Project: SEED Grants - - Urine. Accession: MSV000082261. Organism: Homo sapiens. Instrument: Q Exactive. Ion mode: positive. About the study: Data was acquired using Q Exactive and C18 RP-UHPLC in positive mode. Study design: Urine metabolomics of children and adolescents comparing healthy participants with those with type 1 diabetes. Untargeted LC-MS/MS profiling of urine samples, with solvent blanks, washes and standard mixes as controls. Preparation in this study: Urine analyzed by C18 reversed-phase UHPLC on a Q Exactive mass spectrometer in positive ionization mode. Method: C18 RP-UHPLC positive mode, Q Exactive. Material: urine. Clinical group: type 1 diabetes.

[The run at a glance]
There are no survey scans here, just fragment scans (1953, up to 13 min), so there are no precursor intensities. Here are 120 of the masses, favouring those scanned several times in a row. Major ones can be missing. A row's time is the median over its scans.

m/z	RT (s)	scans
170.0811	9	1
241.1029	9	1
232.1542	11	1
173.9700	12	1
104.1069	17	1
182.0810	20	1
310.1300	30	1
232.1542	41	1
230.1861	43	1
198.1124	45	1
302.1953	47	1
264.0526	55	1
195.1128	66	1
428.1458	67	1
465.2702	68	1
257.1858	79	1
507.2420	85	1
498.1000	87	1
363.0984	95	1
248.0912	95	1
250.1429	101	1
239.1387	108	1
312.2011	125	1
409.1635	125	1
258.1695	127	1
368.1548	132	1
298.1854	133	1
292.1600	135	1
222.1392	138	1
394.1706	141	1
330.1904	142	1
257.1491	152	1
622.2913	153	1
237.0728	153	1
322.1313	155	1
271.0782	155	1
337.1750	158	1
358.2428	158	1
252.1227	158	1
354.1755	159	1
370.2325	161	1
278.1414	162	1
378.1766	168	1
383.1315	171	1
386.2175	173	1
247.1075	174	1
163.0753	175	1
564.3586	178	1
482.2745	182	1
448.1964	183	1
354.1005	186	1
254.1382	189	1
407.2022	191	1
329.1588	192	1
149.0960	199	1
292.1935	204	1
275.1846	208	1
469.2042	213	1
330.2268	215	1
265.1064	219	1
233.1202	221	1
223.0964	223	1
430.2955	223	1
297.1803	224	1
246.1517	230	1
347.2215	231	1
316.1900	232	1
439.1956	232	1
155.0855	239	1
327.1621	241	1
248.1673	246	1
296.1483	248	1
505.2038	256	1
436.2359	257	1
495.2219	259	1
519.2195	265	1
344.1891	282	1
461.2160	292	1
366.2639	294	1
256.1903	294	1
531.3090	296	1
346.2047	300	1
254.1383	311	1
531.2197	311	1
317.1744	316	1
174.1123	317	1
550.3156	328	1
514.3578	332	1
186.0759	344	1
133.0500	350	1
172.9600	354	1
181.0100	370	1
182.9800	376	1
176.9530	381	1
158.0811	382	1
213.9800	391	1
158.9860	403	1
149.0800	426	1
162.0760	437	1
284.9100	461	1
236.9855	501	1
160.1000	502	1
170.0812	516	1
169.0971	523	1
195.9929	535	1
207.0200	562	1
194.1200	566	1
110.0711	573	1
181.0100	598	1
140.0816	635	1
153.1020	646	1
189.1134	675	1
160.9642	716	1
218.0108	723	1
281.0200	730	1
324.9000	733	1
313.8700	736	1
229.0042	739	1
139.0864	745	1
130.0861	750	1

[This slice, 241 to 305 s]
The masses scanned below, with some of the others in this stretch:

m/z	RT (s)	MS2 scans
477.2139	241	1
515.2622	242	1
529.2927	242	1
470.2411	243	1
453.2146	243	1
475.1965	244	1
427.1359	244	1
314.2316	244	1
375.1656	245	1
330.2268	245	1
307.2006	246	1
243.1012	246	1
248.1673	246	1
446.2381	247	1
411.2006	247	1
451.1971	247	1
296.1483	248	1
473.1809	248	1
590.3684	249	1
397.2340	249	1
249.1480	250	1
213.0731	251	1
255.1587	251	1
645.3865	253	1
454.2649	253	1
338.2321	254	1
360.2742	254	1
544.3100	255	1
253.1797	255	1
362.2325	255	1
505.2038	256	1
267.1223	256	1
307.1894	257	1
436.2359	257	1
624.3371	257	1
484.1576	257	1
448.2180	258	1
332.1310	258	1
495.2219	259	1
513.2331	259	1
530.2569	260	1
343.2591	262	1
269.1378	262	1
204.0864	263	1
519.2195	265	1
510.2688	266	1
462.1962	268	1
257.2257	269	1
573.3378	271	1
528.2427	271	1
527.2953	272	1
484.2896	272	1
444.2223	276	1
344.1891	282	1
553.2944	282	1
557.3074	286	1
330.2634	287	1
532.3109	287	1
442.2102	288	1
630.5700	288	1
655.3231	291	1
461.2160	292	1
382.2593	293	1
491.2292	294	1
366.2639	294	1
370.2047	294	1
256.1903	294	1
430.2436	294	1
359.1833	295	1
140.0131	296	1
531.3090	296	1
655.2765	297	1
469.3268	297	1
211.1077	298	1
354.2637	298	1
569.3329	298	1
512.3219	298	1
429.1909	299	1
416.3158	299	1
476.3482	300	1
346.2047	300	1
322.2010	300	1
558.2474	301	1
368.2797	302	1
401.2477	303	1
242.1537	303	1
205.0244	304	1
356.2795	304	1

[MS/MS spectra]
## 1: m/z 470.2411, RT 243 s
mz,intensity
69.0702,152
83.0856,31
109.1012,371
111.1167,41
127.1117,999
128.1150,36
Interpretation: Best ion formula, uncertain: C20H40NO9S+. Another ion of the same compound would help confirm this.

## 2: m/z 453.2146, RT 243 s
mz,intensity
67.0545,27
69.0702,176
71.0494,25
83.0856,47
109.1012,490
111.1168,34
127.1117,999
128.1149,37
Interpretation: Best ion formula, uncertain: C20H37O9S+. Another ion of the same compound would help confirm this.

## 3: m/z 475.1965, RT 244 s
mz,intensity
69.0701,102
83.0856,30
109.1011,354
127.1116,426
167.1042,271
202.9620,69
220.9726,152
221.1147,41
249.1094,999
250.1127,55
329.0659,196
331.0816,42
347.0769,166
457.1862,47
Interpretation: Best ion formula, uncertain: C20H36NaO9S+.

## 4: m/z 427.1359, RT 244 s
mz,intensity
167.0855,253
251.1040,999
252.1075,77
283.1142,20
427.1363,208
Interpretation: C18H28KO9+; most likely C18H28O9 as [M+K]+. No structure assigned. Another ion of the same compound would help confirm this.

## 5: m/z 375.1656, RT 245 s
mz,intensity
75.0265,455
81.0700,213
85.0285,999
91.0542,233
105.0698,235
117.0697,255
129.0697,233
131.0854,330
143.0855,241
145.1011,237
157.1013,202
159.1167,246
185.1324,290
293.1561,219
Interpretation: Fragments with one fitting formula: 159.1167 C12H15+, 143.0855 C11H11+, 131.0854 C10H11+, 117.0697 C9H9+, 85.0285 C4H5O2+.

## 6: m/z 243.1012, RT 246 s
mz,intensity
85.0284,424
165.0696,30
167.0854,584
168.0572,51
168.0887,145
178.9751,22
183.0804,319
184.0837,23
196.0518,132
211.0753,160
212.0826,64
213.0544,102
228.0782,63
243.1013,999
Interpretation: The ion is C15H15O3+.

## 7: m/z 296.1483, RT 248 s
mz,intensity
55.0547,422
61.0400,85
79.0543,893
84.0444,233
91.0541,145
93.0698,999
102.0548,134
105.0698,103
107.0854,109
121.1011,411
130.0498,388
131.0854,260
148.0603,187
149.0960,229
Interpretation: Level 3: related to FA 10:3 amide of glutamine, with +O -HN (+0.9840 Da). So [M+H]+ of C15H21NO5. The formula is firmer than the structure.

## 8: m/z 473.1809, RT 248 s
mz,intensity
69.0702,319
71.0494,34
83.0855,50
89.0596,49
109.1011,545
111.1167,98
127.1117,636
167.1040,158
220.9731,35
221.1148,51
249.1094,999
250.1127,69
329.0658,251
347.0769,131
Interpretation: C20H34NaO9S+; most likely C20H34O9S as [M+Na]+. No structure assigned.
Chance of each structure for C20H34O9S [M+Na]+:
1,4-bis(2-acetylhexoxy)-1,4-dioxobutane-2-sulfonic acid, CCCCC(COC(=O)CC(C(=O)OCC(CCCC)C(C)=O)S(=O)(=O)O)C(C)=O: 0.11
1,4-bis(2-ethylhexanoyloxy)-1,4-dioxobutane-2-sulfonic acid, CCCCC(CC)C(=O)OC(=O)CC(C(=O)OC(=O)C(CC)CCCC)S(=O)(=O)O: 0.06
CCCCCCCC(=O)OC(=O)CC(C(=O)OC(=O)CCCCCCC)S(=O)(=O)O (in silico): 0.03
other: 0.80

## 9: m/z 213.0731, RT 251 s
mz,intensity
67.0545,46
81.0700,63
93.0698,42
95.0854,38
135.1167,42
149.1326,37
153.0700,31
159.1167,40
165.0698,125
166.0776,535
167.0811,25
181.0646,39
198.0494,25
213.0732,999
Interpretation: Formula candidates: C14H13S+, score 0.88. Precursor loses CH4S to 165.0698. Fragments with one fitting formula: 81.0700 C6H9+, 67.0545 C5H7+.

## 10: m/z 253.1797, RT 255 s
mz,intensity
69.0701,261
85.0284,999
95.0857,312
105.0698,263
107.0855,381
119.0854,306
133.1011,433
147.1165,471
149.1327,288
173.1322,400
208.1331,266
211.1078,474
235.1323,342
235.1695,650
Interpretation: C15H25O3+; most likely C15H24O3 as [M+H]+. No structure assigned.

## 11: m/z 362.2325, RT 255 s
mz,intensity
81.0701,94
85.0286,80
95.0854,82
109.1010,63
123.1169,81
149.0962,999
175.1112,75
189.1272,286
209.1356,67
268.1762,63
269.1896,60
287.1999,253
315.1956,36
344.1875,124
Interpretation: Best ion formula, uncertain: C21H32NO4+.

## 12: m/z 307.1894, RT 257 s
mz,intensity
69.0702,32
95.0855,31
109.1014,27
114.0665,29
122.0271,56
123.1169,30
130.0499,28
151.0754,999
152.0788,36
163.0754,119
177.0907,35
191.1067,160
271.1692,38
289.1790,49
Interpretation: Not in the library, but it fragments like 5'-Carboxy-alpha-chromanol (Cc1c(C)c2c(c(C)c1O)CCC(C)(CCCC(C)C(=O)O)O2) offset by -14.0157 = -CH2. Formula C18H26O4, [M+H]+. The link is tentative.

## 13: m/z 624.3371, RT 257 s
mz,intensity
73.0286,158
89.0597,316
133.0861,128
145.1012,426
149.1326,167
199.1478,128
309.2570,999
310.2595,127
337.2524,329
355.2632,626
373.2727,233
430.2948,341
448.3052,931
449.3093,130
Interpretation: C32H50NO11+; most likely C32H49NO11 as [M+H]+. No structure assigned. Likely class: Steroids and steroid derivatives.

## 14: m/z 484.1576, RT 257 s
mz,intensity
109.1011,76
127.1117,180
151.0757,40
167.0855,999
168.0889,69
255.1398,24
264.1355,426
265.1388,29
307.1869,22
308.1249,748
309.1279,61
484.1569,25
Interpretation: Precursor loses C6H8O6 to 308.1249. Fragments with one fitting formula: 127.1117 C8H15O+, 109.1011 C8H13+.

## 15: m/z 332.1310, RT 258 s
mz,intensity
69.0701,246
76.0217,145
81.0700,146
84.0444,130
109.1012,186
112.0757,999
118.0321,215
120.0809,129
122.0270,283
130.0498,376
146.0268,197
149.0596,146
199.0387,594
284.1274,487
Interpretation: Formula candidates: C18H22NO3S+, score 0.89. Top candidate: [M+H]+ of C18H21NO3S. Precursor loses CH4S to 284.1274. Fragments with one fitting formula: 130.0498 C5H8NO3+, 112.0757 C6H10NO+, 109.1012 C8H13+, 81.0700 C6H9+, 69.0701 C5H9+.

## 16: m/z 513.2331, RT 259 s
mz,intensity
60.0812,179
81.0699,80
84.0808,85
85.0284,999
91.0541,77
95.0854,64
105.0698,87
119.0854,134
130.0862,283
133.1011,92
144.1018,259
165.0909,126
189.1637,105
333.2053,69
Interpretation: The ion is C25H37O11+. Another ion of the same compound would help confirm this.

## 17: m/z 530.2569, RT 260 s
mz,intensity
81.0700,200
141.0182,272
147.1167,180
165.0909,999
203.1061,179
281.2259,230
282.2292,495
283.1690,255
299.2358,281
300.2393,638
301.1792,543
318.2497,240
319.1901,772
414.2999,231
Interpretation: C25H40NO11+; most likely C25H36O11 as [M+NH4]+. No structure assigned.

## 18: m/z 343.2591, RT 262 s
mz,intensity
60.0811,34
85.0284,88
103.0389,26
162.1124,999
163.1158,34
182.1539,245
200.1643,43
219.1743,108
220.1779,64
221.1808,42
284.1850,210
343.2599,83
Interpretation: Best ion formula, uncertain: C18H35N2O4+.

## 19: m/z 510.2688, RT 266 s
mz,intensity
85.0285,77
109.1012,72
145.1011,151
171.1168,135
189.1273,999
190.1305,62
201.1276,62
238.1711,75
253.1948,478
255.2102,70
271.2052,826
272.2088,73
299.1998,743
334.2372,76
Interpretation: C26H40NO9+; most likely C26H36O9 as [M+NH4]+. No structure assigned.

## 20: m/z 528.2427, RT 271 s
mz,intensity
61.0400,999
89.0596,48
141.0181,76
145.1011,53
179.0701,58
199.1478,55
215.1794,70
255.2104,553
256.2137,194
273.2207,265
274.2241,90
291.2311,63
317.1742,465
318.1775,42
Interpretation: C25H38NO11+; most likely C25H34O11 as [M+NH4]+. No structure assigned.

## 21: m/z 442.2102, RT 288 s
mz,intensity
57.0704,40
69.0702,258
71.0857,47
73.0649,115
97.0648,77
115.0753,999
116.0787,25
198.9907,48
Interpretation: C18H36NO9S+; most likely C18H32O9S as [M+NH4]+. No structure assigned.

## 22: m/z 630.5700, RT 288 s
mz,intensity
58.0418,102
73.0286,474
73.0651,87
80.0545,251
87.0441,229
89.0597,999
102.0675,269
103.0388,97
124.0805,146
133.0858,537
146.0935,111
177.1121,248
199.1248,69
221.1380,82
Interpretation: Fragments with one fitting formula: 133.0858 C6H13O3+, 103.0388 C4H7O3+, 89.0597 C4H9O2+, 87.0441 C4H7O2+, 73.0286 C3H5O2+. Often a marker: 133.0858 (polyethylene glycol unit), 89.0597 (polyethylene glycol unit); isomers are possible.

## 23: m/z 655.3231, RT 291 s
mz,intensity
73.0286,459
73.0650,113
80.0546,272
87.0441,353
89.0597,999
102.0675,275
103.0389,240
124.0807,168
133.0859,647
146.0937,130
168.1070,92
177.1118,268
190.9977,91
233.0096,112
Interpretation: Fragments with one fitting formula: 133.0859 C6H13O3+, 103.0389 C4H7O3+, 89.0597 C4H9O2+, 87.0441 C4H7O2+, 73.0286 C3H5O2+. Often a marker: 133.0859 (polyethylene glycol unit), 89.0597 (polyethylene glycol unit); isomers are possible.

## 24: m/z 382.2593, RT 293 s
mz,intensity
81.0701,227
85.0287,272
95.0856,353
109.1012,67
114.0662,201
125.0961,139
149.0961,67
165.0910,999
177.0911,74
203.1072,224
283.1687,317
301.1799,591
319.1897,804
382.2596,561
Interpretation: C21H36NO5+; most likely C21H32O5 as [M+NH4]+. No structure assigned. Likely class: Benzopyrans.

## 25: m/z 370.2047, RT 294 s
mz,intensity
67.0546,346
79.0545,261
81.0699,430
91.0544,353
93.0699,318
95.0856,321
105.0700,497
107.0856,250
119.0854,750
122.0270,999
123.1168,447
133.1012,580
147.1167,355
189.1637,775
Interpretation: C19H32NO4S+; most likely C19H31NO4S as [M+H]+. No structure assigned.
Chance of each structure for C19H31NO4S [M+H]+:
CCCCCCCC=CC=CC=CC(CC(=O)O)SCC(N)C(=O)O (in silico): 0.14
other: 0.86

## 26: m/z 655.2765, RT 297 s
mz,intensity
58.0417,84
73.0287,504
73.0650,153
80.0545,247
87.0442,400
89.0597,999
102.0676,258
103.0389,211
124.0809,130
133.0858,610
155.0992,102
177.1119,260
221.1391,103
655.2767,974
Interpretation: Fragments with one fitting formula: 133.0858 C6H13O3+, 103.0389 C4H7O3+, 89.0597 C4H9O2+, 87.0442 C4H7O2+, 73.0287 C3H5O2+. Often a marker: 133.0858 (polyethylene glycol unit), 89.0597 (polyethylene glycol unit); isomers are possible.

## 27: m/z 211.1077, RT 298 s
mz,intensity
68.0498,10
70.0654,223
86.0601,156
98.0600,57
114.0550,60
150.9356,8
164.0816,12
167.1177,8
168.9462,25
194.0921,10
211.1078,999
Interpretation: [M+H]+ of C10H14N2O3; a weak lead is Cyclic-Pro-hyp, O=C1C2CC(O)CN2C(=O)C2CCCN12 or something close to it.

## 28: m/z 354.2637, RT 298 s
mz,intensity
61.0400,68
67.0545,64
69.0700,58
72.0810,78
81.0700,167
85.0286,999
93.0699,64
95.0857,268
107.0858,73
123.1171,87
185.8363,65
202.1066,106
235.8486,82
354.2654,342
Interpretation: The ion is C20H36NO4+. Likely class: Fatty Acyls.

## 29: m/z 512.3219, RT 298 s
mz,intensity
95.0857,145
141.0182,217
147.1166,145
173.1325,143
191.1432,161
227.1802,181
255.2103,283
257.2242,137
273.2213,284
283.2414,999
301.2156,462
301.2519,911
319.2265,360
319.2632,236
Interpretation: C27H46NO8+; most likely C27H42O8 as [M+NH4]+. No structure assigned.
Chance of each structure for C27H42O8 [M+NH4]+:
CC(=O)C1CCC2C3CCC4CC(OC5OC(C(=O)O)C(O)C(O)C5O)CCC4(C)C3CCC12C (in silico): 0.19
other: 0.81

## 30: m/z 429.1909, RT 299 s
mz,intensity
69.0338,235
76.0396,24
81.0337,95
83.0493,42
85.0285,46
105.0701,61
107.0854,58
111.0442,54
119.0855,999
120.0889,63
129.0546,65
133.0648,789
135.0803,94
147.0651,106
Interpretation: The ion is C24H29O7+.

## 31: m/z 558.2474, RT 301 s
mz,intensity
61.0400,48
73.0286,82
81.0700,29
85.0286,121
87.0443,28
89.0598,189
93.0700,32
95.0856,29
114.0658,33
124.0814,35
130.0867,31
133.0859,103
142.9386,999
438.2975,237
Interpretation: Fragments with one fitting formula: 133.0859 C6H13O3+, 89.0598 C4H9O2+, 85.0286 C4H5O2+, 73.0286 C3H5O2+. Often a marker: 89.0598 (polyethylene glycol unit); isomers are possible.

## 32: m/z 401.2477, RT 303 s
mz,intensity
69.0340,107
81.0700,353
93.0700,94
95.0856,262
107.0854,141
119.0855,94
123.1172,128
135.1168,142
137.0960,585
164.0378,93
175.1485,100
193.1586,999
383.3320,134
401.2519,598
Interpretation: Formula candidates: C28H33O2+, score 0.65. Fragments with one fitting formula: 137.0960 C9H13O+, 135.1168 C10H15+, 107.0854 C8H11+, 95.0856 C7H11+, 81.0700 C6H9+.

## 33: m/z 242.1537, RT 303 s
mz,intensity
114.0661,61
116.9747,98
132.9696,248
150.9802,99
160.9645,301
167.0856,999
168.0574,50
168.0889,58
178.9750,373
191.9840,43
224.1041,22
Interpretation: Best ion formula, uncertain: C16H20NO+. Likely class: Benzene and substituted derivatives.

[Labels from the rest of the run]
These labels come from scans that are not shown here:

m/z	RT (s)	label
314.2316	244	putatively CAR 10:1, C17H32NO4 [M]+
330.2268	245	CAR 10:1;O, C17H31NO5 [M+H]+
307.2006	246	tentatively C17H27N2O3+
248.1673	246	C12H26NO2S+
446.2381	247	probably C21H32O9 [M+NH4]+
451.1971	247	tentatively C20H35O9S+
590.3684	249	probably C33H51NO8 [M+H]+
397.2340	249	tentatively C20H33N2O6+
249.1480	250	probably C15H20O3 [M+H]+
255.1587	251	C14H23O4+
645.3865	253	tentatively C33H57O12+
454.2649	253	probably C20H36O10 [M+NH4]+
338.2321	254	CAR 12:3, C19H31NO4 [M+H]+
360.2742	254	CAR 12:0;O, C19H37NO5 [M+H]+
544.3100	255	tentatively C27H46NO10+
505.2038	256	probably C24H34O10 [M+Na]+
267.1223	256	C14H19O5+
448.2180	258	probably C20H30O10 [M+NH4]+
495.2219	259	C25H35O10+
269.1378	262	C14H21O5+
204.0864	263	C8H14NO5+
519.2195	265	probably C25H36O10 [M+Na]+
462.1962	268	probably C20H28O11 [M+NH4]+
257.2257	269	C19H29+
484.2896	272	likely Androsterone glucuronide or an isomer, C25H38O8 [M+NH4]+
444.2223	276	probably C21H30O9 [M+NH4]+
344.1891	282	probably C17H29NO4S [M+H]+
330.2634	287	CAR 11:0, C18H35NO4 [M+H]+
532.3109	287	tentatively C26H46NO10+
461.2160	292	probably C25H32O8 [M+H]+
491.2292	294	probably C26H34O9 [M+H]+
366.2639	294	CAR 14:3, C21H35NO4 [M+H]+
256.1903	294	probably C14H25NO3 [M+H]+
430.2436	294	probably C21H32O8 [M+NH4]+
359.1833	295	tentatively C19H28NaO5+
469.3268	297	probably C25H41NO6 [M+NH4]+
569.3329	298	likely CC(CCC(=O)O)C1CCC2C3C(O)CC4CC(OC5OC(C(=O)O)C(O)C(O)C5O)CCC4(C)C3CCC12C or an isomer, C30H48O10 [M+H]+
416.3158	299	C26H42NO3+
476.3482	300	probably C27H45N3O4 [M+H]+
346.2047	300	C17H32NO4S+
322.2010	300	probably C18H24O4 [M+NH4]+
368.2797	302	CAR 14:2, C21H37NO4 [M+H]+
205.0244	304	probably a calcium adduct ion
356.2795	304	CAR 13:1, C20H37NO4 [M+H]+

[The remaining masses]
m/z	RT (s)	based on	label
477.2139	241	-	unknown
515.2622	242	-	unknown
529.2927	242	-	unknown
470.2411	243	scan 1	tentatively C20H40NO9S+
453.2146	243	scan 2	tentatively C20H37O9S+
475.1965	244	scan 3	tentatively C20H36NaO9S+
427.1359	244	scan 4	probably C18H28O9 [M+K]+
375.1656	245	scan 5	unknown
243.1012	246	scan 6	C15H15O3+
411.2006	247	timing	probably [M+H-H2O]+ of the molecule that gives 446.2381 (C21H32O9)
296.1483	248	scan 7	probably C15H21NO5 [M+H]+
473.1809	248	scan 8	probably C20H34O9S [M+Na]+
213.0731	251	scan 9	unknown
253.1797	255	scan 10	probably C15H24O3 [M+H]+
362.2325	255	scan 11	tentatively C21H32NO4+
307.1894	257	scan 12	probably C18H26O4 [M+H]+
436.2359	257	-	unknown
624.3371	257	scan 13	probably C32H49NO11 [M+H]+
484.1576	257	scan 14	unknown
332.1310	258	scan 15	unknown
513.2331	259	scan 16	probably C25H37O11+
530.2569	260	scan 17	probably C25H36O11 [M+NH4]+
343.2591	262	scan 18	tentatively C18H35N2O4+
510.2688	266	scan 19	probably C26H36O9 [M+NH4]+
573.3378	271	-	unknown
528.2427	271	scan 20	probably C25H34O11 [M+NH4]+
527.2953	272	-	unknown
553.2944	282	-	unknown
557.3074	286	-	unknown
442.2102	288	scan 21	probably C18H32O9S [M+NH4]+
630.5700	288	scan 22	unknown
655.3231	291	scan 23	unknown
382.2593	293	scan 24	probably C21H32O5 [M+NH4]+
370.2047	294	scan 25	probably C19H31NO4S [M+H]+
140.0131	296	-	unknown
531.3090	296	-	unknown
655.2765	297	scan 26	unknown
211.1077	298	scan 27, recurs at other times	tentatively Cyclic-Pro-hyp or an isomer, C10H14N2O3 [M+H]+ (perhaps background, or a peak's tail)
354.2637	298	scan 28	C20H36NO4+
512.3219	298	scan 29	probably C27H42O8 [M+NH4]+
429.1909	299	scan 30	C24H29O7+
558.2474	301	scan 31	unknown
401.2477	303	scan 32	unknown
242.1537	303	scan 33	tentatively C16H20NO+

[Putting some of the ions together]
- At 247 s, 2 masses probably come from one molecule, C21H32O9: 446.2381 [M+NH4]+ and 411.2006 [M+H-H2O]+.